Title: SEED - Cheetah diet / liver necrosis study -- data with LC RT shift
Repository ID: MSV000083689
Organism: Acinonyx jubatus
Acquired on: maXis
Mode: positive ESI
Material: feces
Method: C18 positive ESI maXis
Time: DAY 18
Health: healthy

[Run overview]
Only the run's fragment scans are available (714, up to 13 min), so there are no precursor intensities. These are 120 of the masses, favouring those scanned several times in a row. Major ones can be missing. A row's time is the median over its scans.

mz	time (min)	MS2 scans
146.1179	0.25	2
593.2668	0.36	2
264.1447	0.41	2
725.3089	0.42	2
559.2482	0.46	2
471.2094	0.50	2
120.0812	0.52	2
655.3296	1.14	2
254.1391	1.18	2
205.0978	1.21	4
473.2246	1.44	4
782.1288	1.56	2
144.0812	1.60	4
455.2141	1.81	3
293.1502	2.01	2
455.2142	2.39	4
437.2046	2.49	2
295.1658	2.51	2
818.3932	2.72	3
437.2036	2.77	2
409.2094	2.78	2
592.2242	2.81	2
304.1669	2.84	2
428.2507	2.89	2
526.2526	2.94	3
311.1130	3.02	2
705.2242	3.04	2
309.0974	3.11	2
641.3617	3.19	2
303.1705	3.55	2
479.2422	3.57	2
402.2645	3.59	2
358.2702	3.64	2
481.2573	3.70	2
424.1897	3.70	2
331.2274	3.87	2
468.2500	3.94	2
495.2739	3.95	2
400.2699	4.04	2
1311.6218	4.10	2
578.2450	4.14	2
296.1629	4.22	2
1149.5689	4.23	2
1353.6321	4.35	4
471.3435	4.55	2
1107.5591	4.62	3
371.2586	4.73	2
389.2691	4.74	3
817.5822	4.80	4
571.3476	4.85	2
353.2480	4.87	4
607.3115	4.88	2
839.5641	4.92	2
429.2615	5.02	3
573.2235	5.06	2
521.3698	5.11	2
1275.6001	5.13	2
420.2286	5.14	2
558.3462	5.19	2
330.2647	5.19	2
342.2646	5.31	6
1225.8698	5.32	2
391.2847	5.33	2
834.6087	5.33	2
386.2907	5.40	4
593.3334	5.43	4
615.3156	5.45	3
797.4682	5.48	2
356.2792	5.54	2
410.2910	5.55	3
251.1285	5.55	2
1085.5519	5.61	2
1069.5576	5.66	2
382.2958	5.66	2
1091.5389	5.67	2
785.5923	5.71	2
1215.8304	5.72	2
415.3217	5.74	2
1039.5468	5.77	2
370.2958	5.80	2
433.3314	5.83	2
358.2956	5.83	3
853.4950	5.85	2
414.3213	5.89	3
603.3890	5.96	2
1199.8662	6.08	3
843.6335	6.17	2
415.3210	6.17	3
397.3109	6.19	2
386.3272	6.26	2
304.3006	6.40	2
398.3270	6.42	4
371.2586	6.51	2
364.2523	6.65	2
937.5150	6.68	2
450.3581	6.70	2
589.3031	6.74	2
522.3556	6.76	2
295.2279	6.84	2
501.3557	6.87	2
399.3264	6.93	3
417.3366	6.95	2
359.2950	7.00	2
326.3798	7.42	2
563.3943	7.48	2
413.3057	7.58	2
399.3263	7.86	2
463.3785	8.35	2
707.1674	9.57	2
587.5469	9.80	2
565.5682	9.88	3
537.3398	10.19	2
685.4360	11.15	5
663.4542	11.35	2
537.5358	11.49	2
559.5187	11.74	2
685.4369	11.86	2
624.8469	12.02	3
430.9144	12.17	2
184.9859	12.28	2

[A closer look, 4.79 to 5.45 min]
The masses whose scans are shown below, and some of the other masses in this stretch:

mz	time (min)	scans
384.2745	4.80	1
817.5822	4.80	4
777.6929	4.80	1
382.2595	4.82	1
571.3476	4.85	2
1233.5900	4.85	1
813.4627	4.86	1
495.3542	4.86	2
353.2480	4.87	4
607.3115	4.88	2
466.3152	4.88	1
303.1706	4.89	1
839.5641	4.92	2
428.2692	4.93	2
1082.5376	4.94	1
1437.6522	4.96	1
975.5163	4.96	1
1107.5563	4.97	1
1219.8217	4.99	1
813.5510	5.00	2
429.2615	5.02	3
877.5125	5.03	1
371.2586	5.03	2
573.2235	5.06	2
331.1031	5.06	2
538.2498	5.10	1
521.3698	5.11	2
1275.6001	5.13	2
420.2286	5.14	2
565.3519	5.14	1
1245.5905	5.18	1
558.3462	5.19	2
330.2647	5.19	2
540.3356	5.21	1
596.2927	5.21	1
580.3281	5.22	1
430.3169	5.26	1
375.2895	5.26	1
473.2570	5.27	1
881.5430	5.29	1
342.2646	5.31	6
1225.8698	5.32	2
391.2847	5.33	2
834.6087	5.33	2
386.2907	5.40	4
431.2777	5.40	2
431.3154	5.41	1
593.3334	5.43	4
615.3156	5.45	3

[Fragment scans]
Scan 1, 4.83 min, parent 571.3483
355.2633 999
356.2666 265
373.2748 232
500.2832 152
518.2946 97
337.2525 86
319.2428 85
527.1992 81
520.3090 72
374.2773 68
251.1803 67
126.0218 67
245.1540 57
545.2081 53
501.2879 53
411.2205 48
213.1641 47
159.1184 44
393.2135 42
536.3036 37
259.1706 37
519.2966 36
Composition C30H51O10+; not identified further. Some main peaks are unassigned, so the spectrum may be mixed.

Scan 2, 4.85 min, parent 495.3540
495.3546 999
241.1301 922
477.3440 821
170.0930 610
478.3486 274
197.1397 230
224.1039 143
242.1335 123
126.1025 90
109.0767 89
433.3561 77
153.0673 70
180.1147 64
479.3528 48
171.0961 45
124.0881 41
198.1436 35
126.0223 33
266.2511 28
Ion C26H47N4O5+, likely [M+H]+ of C26H46N4O5; structure open. (p = 0.97).
Ranked candidates for C26H46N4O5 [M+H]+: CCCCCCCCCCCCCC(O)CC(=O)NCCC(=O)NC(Cc1cncn1C)C(=O)O (in silico) (0.06) | Cn1cncc1CC(NC(=O)CCNC(=O)CCCCCCCCCCCCCCCO)C(=O)O (in silico) (0.04) | none of these (0.90)
Assigned peaks: 109.0767 C6H9N2+ | 124.0881 C6H10N3+ | 126.1025 C6H12N3+ | 153.0673 C7H9N2O2+ | 170.0930 C7H12N3O2+ | 197.1397 C9H17N4O+ | 224.1039 C10H14N3O3+ | 241.1301 C10H17N4O3+ | 433.3561 C25H45N4O2+ (CH2O3 lost) | 477.3440 C26H45N4O4+ (H2O lost) | 495.3546 C26H47N4O5+ (precursor)

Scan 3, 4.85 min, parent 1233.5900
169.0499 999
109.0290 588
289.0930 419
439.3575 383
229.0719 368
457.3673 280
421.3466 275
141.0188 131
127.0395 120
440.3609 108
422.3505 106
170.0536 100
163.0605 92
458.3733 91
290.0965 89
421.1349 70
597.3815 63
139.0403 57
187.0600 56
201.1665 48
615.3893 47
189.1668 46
Composition C59H93O27+; not identified further. (p = 0.97).
Assigned peaks: 109.0290 C6H5O2+ | 127.0395 C6H7O3+ | 139.0403 C7H7O3+ | 141.0188 C6H5O4+ | 163.0605 C6H11O5+ | 169.0499 C8H9O4+ | 187.0600 C8H11O5+ | 229.0719 C10H13O6+ | 289.0930 C12H17O8+ | 421.1349 C17H25O12+ | 421.3466 C30H45O+ | 439.3575 C30H47O2+ | 457.3673 C30H49O3+

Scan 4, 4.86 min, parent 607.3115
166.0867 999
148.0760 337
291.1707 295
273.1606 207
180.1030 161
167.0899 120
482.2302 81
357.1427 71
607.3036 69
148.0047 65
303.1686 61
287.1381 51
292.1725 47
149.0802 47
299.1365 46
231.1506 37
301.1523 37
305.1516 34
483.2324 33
Ion C33H43N4O7+, likely [M+H]+ of C33H42N4O7; structure open. (p = 0.71). Class: Tetrapyrroles and derivatives.
Assigned peaks: 148.0760 C9H10NO+ | 166.0867 C9H12NO2+ | 180.1030 C10H14NO2+ | 273.1606 C16H21N2O2+ | 291.1707 C16H23N2O3+ | 299.1365 C12H19N4O5+ | 357.1427 C14H21N4O7+ | 482.2302 C26H32N3O6+ (C7H11NO lost)

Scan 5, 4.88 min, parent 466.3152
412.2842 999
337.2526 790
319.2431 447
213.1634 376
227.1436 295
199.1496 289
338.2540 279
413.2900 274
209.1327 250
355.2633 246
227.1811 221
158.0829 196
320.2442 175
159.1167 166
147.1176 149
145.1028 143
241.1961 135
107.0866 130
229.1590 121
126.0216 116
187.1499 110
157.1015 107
C26H43NO6, [M+H]+: glycocholic acid or an isomer (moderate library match). C12(C)CCC(O)CC1CC(O)C1C2CC(O)C2(C)C(C(C)CCC(=O)NCC(=O)O)CCC12 The isomer glycohyocholic acid (CC(CCC(=O)NCC(=O)O)C1CCC2C3C(O)C(O)C4CC(O)CCC4(C)C3CCC12C) fits about as well.
Assigned peaks: 107.0866 C8H11+ | 147.1176 C11H15+ | 157.1015 C12H13+ | 159.1167 C12H15+ | 199.1496 C15H19+ | 209.1327 C16H17+ | 213.1634 C16H21+ | 227.1436 C16H19O+ | 227.1811 C17H23+ | 229.1590 C16H21O+ | 241.1961 C18H25+ | 319.2431 C24H31+ | 337.2526 C24H33O+ | 412.2842 C26H38NO3+ (3 H2O lost)

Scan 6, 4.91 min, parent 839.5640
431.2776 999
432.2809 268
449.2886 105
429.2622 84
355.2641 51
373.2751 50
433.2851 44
Composition C48H80NaO10+; not identified further. (p = 1.00).
Assigned peaks: 355.2641 C24H35O2+ | 373.2751 C24H37O3+ | 429.2622 C24H38NaO5+ | 431.2776 C24H40NaO5+ | 449.2886 C24H42NaO6+

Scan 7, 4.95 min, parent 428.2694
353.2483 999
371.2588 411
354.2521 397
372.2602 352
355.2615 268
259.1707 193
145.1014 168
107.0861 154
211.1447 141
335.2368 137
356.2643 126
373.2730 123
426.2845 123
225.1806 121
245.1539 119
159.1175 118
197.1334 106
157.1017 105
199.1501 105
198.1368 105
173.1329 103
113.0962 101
By mass alone: 173.1329 C13H17+, 159.1175 C12H15+, 157.1017 C12H13+, 145.1014 C11H13+, 107.0861 C8H11+.

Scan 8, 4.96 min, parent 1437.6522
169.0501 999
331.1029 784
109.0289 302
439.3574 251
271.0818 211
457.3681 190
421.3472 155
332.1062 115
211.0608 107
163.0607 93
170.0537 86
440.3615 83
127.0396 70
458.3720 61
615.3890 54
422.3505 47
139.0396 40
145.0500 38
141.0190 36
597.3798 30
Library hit: soyasaponin Ab; C67H104O33; [M+H]+; CC(=O)OCC1OC(OC2C(O)COC(OC3C(O)C(C)(C)CC4C5=CCC6C7(C)CCC(OC8OC(C(=O)O)C(O)C(O)C8OC8OC(CO)C(O)C(O)C8OC8OC(CO)C(O)C(O)C8O)C(C)(CO)C7CCC6(C)C5(C)CCC43C)C2O)C(OC(C)=O)C(OC(C)=O)C1OC(C)=O. Stereochemistry is not determined.

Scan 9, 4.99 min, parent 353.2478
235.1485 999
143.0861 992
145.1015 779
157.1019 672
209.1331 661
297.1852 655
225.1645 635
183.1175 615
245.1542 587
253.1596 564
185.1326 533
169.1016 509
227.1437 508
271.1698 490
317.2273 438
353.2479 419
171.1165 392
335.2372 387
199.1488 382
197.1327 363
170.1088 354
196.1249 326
Composition C24H33O2+; not identified further. (p = 1.00). Class: Steroids and steroid derivatives. May be an in-source fragment.
Assigned peaks: 143.0861 C11H11+ | 145.1015 C11H13+ | 157.1019 C12H13+ (C12H20O2 lost) | 169.1016 C13H13+ (C11H20O2 lost) | 170.1088 C13H14+• | 171.1165 C13H15+ (C11H18O2 lost) | 183.1175 C14H15+ (C10H18O2 lost) | 185.1326 C14H17+ (C10H16O2 lost) | 196.1249 C15H16+• | 197.1327 C15H17+ (C9H16O2 lost) | 199.1488 C15H19+ (C9H14O2 lost) | 209.1331 C16H17+ (C8H16O2 lost) | 225.1645 C17H21+ (C7H12O2 lost) | 227.1437 C16H19O+ (C8H14O lost) | 235.1485 C18H19+ (C6H14O2 lost) | 245.1542 C16H21O2+ (C8H12 lost) | 253.1596 C18H21O+ (C6H12O lost) | 271.1698 C18H23O2+ (C6H10 lost) | 297.1852 C20H25O2+ (C4H8 lost) | 317.2273 C24H29+ (2 H2O lost) | 335.2372 C24H31O+ (H2O lost) | 353.2479 C24H33O2+ (precursor)

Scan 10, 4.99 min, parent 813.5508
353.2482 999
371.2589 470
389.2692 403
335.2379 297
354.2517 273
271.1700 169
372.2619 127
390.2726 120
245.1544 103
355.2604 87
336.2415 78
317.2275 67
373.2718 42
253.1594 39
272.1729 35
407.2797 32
Composition C48H77O10+; not identified further. (p = 1.00).
Assigned peaks: 245.1544 C16H21O2+ | 271.1700 C18H23O2+ | 317.2275 C24H29+ | 335.2379 C24H31O+ | 353.2482 C24H33O2+ | 371.2589 C24H35O3+ | 389.2692 C24H37O4+

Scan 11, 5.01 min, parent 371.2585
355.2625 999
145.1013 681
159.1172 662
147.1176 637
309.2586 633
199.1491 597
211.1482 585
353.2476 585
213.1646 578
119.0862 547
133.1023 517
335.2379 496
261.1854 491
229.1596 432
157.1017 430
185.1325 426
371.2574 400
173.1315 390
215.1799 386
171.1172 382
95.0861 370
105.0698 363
Composition C24H35O3+; not identified further. (p = 1.00).
Assigned peaks: 95.0861 C7H11+ | 105.0698 C8H9+ | 119.0862 C9H11+ | 133.1023 C10H13+ | 145.1013 C11H13+ | 147.1176 C11H15+ | 157.1017 C12H13+ | 159.1172 C12H15+ | 171.1172 C13H15+ | 185.1325 C14H17+ (C10H18O3 lost) | 199.1491 C15H19+ (C9H16O3 lost) | 211.1482 C16H19+ (C8H16O3 lost) | 213.1646 C16H21+ (C8H14O3 lost) | 215.1799 C16H23+ (C8H12O3 lost) | 229.1596 C16H21O+ (C8H14O2 lost) | 261.1854 C17H25O2+ (C7H10O lost) | 309.2586 C23H33+ (CH2O3 lost) | 335.2379 C24H31O+ (2 H2O lost) | 353.2476 C24H33O2+ (H2O lost) | 371.2574 C24H35O3+ (precursor)

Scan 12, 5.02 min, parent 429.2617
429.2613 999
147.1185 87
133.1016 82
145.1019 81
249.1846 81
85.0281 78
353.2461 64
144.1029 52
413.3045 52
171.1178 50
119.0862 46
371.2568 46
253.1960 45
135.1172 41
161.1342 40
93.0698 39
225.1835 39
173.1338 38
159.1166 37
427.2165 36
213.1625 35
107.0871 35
Ion C24H38NaO5+, likely [M+Na]+ of C24H38O5; structure open. (p = 0.84). Class: Steroids and steroid derivatives.
Ranked candidates for C24H38O5 [M+Na]+: 3-alpha-7-beta-12-keto, CC(CCC(=O)O)C1CCC2C3C(O)CC4CC(O)CCC4(C)C3CC(=O)C12C (0.26) | 3alpha,6beta,7beta-Trihydroxy-5beta-chol-22-en-24-oic Acid, CC(C=CC(=O)O)C1CCC2C3C(O)C(O)C4CC(O)CCC4(C)C3CCC12C (0.10) | CC1CCC(=O)OC2CC3C4C(O)CC5CC(O)CCC5(C)C4CC(O)C3(C)C12 (0.04) | none of these (0.60)
Assigned peaks: 85.0281 C4H5O2+ | 93.0698 C7H9+ | 119.0862 C9H11+ | 133.1016 C10H13+ | 135.1172 C10H15+ | 145.1019 C11H13+ | 159.1166 C12H15+ | 171.1178 C13H15+ | 173.1338 C13H17+ | 225.1835 C12H26NaO2+ | 253.1960 C19H25+ | 353.2461 C22H34NaO2+ (C2H4O3 lost) | 371.2568 C22H36NaO3+ (C2H2O2 lost) | 429.2613 C24H38NaO5+ (precursor)

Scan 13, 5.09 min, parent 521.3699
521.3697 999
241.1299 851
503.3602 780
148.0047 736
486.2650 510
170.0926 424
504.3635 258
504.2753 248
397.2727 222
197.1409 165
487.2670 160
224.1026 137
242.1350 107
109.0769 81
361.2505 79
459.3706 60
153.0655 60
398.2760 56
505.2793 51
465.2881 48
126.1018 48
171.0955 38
Ion C28H49N4O5+, likely [M+H]+ of C28H48N4O5; structure open. (p = 0.93).
Ranked candidates for C28H48N4O5 [M+H]+: CCCCCCC(O)CC=CCCCCCCCC(=O)NCCC(=O)NC(Cc1cncn1C)C(=O)O (in silico) (0.16) | none of these (0.84)
Assigned peaks: 109.0769 C6H9N2+ | 153.0655 C7H9N2O2+ | 170.0926 C7H12N3O2+ | 197.1409 C9H17N4O+ | 224.1026 C10H14N3O3+ | 241.1299 C10H17N4O3+ | 361.2505 C21H33N2O3+ (C7H16N2O2 lost) | 397.2727 C21H37N2O5+ (C7H12N2 lost) | 459.3706 C27H47N4O2+ (CH2O3 lost) | 503.3602 C28H47N4O4+ (H2O lost) | 521.3697 C28H49N4O5+ (precursor)

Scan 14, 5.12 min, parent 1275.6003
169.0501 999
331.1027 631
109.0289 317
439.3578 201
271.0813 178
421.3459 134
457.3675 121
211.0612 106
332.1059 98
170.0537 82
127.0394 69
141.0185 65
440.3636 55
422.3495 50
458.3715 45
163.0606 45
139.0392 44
Likely Soyasaponin Af, CC(=O)OCC1OC(OC2C(O)COC(OC3C(O)C(C)(C)CC4C5=CCC6C7(C)CCC(OC8OC(C(=O)O)C(O)C(O)C8OC8OC(CO)C(O)C(O)C8O)C(C)(CO)C7CCC6(C)C5(C)CCC43C)C2O)C(OC(C)=O)C(OC(C)=O)C1OC(C)=O or a close isomer (C61H94O28, [M+H]+). (p = 0.78).
Assigned peaks: 109.0289 C6H5O2+ | 127.0394 C6H7O3+ | 139.0392 C7H7O3+ | 141.0185 C6H5O4+ | 163.0606 C6H11O5+ | 169.0501 C8H9O4+ | 211.0612 C10H11O5+ | 271.0813 C12H15O7+ | 331.1027 C14H19O9+ | 421.3459 C30H45O+ | 439.3578 C30H47O2+ | 457.3675 C30H49O3+

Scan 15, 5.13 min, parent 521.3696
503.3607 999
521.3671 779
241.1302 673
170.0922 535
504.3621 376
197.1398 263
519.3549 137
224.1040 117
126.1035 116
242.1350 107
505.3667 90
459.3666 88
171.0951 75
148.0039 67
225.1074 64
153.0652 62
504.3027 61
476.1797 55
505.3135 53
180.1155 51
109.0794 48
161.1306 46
Neutral losses: H2O to 503.3607. By mass alone: 170.0922 C7H12N3O2+.

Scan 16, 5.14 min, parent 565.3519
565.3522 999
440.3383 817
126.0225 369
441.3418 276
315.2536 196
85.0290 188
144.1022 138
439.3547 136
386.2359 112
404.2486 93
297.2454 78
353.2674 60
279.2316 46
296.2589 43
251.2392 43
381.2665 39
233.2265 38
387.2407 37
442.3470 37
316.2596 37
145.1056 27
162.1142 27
Ion C27H53N2O8S+, likely [M+H]+ of C27H52N2O8S; structure open. (p = 0.97). Class: Fatty Acyls.
Ranked candidates for C27H52N2O8S [M+H]+: C[N+](C)(C)CC(CC(=O)[O-])OC(=O)CCCCCCCCCCCCCCCCC(=O)NCCS(=O)(=O)O (in silico) (0.22) | none of these (0.78)
Assigned peaks: 85.0290 C4H5O2+ | 126.0225 C2H8NO3S+ | 144.1022 C7H14NO2+ | 233.2265 C17H29+ | 279.2316 C18H31O2+ | 296.2589 C18H34NO2+ | 315.2536 C18H35O4+ | 353.2674 C16H37N2O6+ | 386.2359 C20H36NO4S+ (C7H17NO4 lost) | 404.2486 C20H38NO5S+ (C7H15NO3 lost) | 439.3547 C25H47N2O4+ (C2H6O4S lost) | 440.3383 C25H46NO5+ (C2H7NO3S lost) | 565.3522 C27H53N2O8S+ (precursor)

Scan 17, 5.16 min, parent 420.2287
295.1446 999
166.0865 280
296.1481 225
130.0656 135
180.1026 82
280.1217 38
Ion formula probably C25H30N3O3+. (p = 0.61).
Assigned peaks: 130.0656 C9H8N+ | 166.0865 C9H12NO2+ | 180.1026 C10H14NO2+ | 295.1446 C18H19N2O2+ (C7H11NO lost)

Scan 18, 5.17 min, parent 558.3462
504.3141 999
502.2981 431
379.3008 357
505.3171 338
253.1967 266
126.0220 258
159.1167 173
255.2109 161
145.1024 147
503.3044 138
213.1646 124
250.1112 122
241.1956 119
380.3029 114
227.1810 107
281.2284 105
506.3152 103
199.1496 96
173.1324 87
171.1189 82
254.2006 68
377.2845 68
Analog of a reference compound (CC(CCC(O)C(C)C(=O)NCCS(=O)(=O)O)C1CCC2C3C(O)CC4CC(O)CCC4(C)C3CC(O)C12C); mass difference -15.9949, -O. Likely C29H51NO7S, observed as [M+H]+. Reads as one oxygen fewer (a deoxy form). The formula is firmer than the structure.
Assigned peaks: 126.0220 C2H8NO3S+ | 145.1024 C11H13+ | 159.1167 C12H15+ | 173.1324 C13H17+ | 199.1496 C15H19+ | 213.1646 C16H21+ | 227.1810 C17H23+ | 241.1956 C18H25+ | 250.1112 C10H20NO4S+ | 253.1967 C19H25+ | 255.2109 C19H27+ | 281.2284 C21H29+ | 377.2845 C27H37O+ | 379.3008 C27H39O+ | 504.3141 C29H46NO4S+ (3 H2O lost) | 506.3152 C25H48NO7S+ (C4H4 lost)

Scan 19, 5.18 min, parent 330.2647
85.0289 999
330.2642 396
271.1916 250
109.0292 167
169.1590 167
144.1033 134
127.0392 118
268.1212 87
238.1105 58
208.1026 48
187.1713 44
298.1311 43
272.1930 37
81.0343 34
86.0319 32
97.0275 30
CAR 11:0, C18H35NO4, [M+H]+; acylcarnitine by its class-specific fragments.
Assigned peaks: 85.0289 C4H5O2+ | 109.0292 C6H5O2+ | 127.0392 C6H7O3+ | 144.1033 C7H14NO2+ (C11H22O2 lost) | 169.1590 C11H21O+ (C7H15NO3 lost) | 271.1916 C15H27O4+ (C3H9N lost) | 330.2642 C18H36NO4+ (precursor)

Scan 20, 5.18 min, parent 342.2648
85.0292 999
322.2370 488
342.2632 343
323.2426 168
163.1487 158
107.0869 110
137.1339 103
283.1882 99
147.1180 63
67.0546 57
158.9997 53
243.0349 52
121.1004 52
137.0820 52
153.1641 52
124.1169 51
Ion formula probably C19H36NO4+. A better scan would help confirm this. (p = 0.76).
Assigned peaks: 67.0546 C5H7+ | 85.0292 C4H5O2+ | 137.0820 C5H13O4+ | 137.1339 C10H17+ | 147.1180 C11H15+ | 153.1641 C11H21+ (C8H15NO4 lost) | 163.1487 C12H19+ (C7H17NO4 lost) | 342.2632 C19H36NO4+ (precursor)

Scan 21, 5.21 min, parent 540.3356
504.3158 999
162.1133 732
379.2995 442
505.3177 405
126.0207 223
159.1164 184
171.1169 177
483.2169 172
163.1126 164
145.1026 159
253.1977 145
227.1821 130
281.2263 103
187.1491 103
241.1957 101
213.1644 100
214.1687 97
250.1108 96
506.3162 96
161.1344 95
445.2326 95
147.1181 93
Ion formula probably C29H50NO6S+. (p = 0.88).
Assigned peaks: 145.1026 C11H13+ | 147.1181 C11H15+ | 159.1164 C12H15+ | 162.1133 C7H16NO3+ | 163.1126 C11H15O+ | 171.1169 C13H15+ | 187.1491 C14H19+ | 213.1644 C16H21+ | 241.1957 C18H25+ | 250.1108 C10H20NO4S+ | 281.2263 C21H29+ | 379.2995 C27H39O+ | 504.3158 C29H46NO4S+ (2 H2O lost)

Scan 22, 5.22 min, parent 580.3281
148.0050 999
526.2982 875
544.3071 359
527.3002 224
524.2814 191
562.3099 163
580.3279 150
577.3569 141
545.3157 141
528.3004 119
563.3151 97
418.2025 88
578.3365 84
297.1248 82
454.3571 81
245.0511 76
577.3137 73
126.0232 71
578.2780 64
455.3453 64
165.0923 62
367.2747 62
Appears at about the same time as scan 18, and together they fit one molecule, C29H51NO7S, as [M+H]+ there and [M+Na]+ here. The ion is then C29H51NNaO7S+.
Assigned peaks: 126.0232 C2H8NO3S+ | 148.0050 C2H7NNaO3S+ | 165.0923 C10H13O2+ | 418.2025 C21H33NNaO4S+ (C8H18O3 lost) | 580.3279 C29H51NNaO7S+ (precursor)

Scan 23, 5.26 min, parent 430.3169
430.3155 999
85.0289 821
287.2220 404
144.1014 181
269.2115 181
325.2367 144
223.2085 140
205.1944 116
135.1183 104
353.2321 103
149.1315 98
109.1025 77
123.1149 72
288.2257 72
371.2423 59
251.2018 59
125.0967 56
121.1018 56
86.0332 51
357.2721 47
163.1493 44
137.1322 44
acylcarnitine; CAR 16:1;O2; C23H43NO6; [M+H]+.
Assigned peaks: 85.0289 C4H5O2+ | 109.1025 C8H13+ | 121.1018 C9H13+ | 125.0967 C8H13O+ | 137.1322 C10H17+ | 144.1014 C7H14NO2+ | 163.1493 C12H19+ | 251.2018 C16H27O2+ (C7H17NO4 lost) | 269.2115 C16H29O3+ (C7H15NO3 lost) | 287.2220 C16H31O4+ (C7H13NO2 lost) | 325.2367 C19H33O4+ (C4H11NO2 lost) | 353.2321 C20H33O5+ | 371.2423 C20H35O6+ (C3H9N lost) | 430.3155 C23H44NO6+ (precursor)

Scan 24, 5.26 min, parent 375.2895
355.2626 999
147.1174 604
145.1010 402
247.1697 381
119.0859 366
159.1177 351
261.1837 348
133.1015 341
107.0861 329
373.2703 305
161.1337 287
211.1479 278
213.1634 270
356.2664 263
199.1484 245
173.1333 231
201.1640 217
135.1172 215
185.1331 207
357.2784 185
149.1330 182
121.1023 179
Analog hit: cholic acid | CC(CCC(=O)O)C1CCC2C3C(O)CC4CC(O)CCC4(C)C3CC(O)C12C | [M+H]+ | delta -34.0055 | -H2O2. Formula C24H38O3, [M+H]+. Likely change: H2O2 fewer. The link is tentative.
Assigned peaks: 107.0861 C8H11+ | 119.0859 C9H11+ | 121.1023 C9H13+ | 133.1015 C10H13+ | 135.1172 C10H15+ | 145.1010 C11H13+ | 147.1174 C11H15+ | 159.1177 C12H15+ | 161.1337 C12H17+ | 173.1333 C13H17+ | 185.1331 C14H17+ (C10H22O3 lost) | 199.1484 C15H19+ (C9H20O3 lost) | 201.1640 C15H21+ (C9H18O3 lost) | 213.1634 C16H21+ (C8H18O3 lost) | 247.1697 C16H23O2+ (C8H16O lost)

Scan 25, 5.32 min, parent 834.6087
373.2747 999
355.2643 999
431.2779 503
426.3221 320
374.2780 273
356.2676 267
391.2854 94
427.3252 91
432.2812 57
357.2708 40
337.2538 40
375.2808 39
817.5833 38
Composition C48H84NO10+; not identified further. (p = 0.97).
Assigned peaks: 355.2643 C24H35O2+ | 373.2747 C24H37O3+ | 391.2854 C24H39O4+ | 426.3221 C24H44NO5+

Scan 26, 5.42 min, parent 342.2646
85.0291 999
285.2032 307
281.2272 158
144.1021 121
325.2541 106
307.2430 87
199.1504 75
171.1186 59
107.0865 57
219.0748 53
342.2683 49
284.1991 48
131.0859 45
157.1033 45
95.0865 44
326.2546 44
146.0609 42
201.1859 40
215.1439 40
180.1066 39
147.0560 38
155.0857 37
[M+H]+ of CAR 12:1, C19H35NO4 (rule-based lipid annotation).
Assigned peaks: 85.0291 C4H5O2+ | 95.0865 C7H11+ | 107.0865 C8H11+ | 131.0859 C10H11+ | 144.1021 C7H14NO2+ (C12H22O2 lost) | 146.0609 C9H8NO+ | 342.2683 C19H36NO4+ (precursor)

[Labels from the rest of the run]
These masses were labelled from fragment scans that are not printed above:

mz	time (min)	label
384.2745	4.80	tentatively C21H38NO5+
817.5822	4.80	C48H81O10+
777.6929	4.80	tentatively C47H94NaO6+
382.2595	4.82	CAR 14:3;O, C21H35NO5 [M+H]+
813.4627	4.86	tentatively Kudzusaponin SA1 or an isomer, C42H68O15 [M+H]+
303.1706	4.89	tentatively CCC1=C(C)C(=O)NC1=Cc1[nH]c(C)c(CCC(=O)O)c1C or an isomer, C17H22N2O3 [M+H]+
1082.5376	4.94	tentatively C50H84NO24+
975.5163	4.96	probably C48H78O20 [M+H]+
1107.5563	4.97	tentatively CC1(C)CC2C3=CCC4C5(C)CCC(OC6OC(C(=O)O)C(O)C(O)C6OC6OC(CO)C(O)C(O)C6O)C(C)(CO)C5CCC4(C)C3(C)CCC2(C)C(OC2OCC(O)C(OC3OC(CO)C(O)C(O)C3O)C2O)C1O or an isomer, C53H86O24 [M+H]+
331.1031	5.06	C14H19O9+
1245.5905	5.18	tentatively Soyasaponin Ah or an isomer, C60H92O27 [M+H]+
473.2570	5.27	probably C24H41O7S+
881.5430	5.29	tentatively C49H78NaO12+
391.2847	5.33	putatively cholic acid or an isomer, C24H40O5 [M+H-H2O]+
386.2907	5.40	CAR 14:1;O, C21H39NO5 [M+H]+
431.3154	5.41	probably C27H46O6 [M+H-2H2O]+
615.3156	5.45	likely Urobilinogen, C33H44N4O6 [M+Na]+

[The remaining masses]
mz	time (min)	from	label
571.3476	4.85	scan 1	probably C30H51O10+ (the spectrum may be mixed)
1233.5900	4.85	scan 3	C59H93O27+
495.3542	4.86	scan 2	probably C26H46N4O5 [M+H]+
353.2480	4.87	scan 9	C24H33O2+
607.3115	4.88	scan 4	probably C33H42N4O7 [M+H]+
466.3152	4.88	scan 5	tentatively glycocholic acid or an isomer, C26H43NO6 [M+H]+
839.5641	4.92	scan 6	C48H80NaO10+
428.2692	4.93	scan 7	no label
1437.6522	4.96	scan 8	putatively soyasaponin Ab or an isomer, C67H104O33 [M+H]+
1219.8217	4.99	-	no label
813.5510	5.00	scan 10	C48H77O10+
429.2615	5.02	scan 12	probably C24H38O5 [M+Na]+
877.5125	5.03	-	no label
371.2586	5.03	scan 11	C24H35O3+
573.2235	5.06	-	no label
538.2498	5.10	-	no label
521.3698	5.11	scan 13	probably C28H48N4O5 [M+H]+
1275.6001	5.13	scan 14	likely Soyasaponin Af or an isomer, C61H94O28 [M+H]+
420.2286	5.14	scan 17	tentatively C25H30N3O3+
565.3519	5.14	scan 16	probably C27H52N2O8S [M+H]+
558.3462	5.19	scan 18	probably C29H51NO7S [M+H]+
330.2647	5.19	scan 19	CAR 11:0, C18H35NO4 [M+H]+
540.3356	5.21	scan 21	tentatively C29H50NO6S+
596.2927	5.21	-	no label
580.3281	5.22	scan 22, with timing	probably [M+Na]+ of the molecule that gives 558.3462 (C29H51NO7S)
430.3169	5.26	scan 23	CAR 16:1;O2, C23H43NO6 [M+H]+
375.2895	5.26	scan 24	probably C24H38O3 [M+H]+
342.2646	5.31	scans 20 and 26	CAR 12:1, C19H35NO4 [M+H]+
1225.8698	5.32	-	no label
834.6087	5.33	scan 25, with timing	probably [2M+NH4]+ of the molecule that gives 391.2847 (putatively cholic acid or an isomer)
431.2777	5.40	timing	probably [M+Na]+ of the molecule that gives 391.2847 (putatively cholic acid or an isomer)
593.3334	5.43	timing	probably [M+H]+ of the molecule that gives 615.3156 (likely Urobilinogen)

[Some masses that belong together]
- At 5.19 min, 2 masses probably come from one molecule, C29H51NO7S: 558.3462 [M+H]+ and 580.3281 [M+Na]+.
- At 5.33 min, 3 masses probably come from one molecule, putatively cholic acid or an isomer (C24H40O5): 391.2847 [M+H-H2O]+, 431.2777 [M+Na]+ and 834.6087 [2M+NH4]+.
- At 5.45 min, 2 masses probably come from one molecule, likely Urobilinogen (C33H44N4O6): 615.3156 [M+Na]+ and 593.3334 [M+H]+.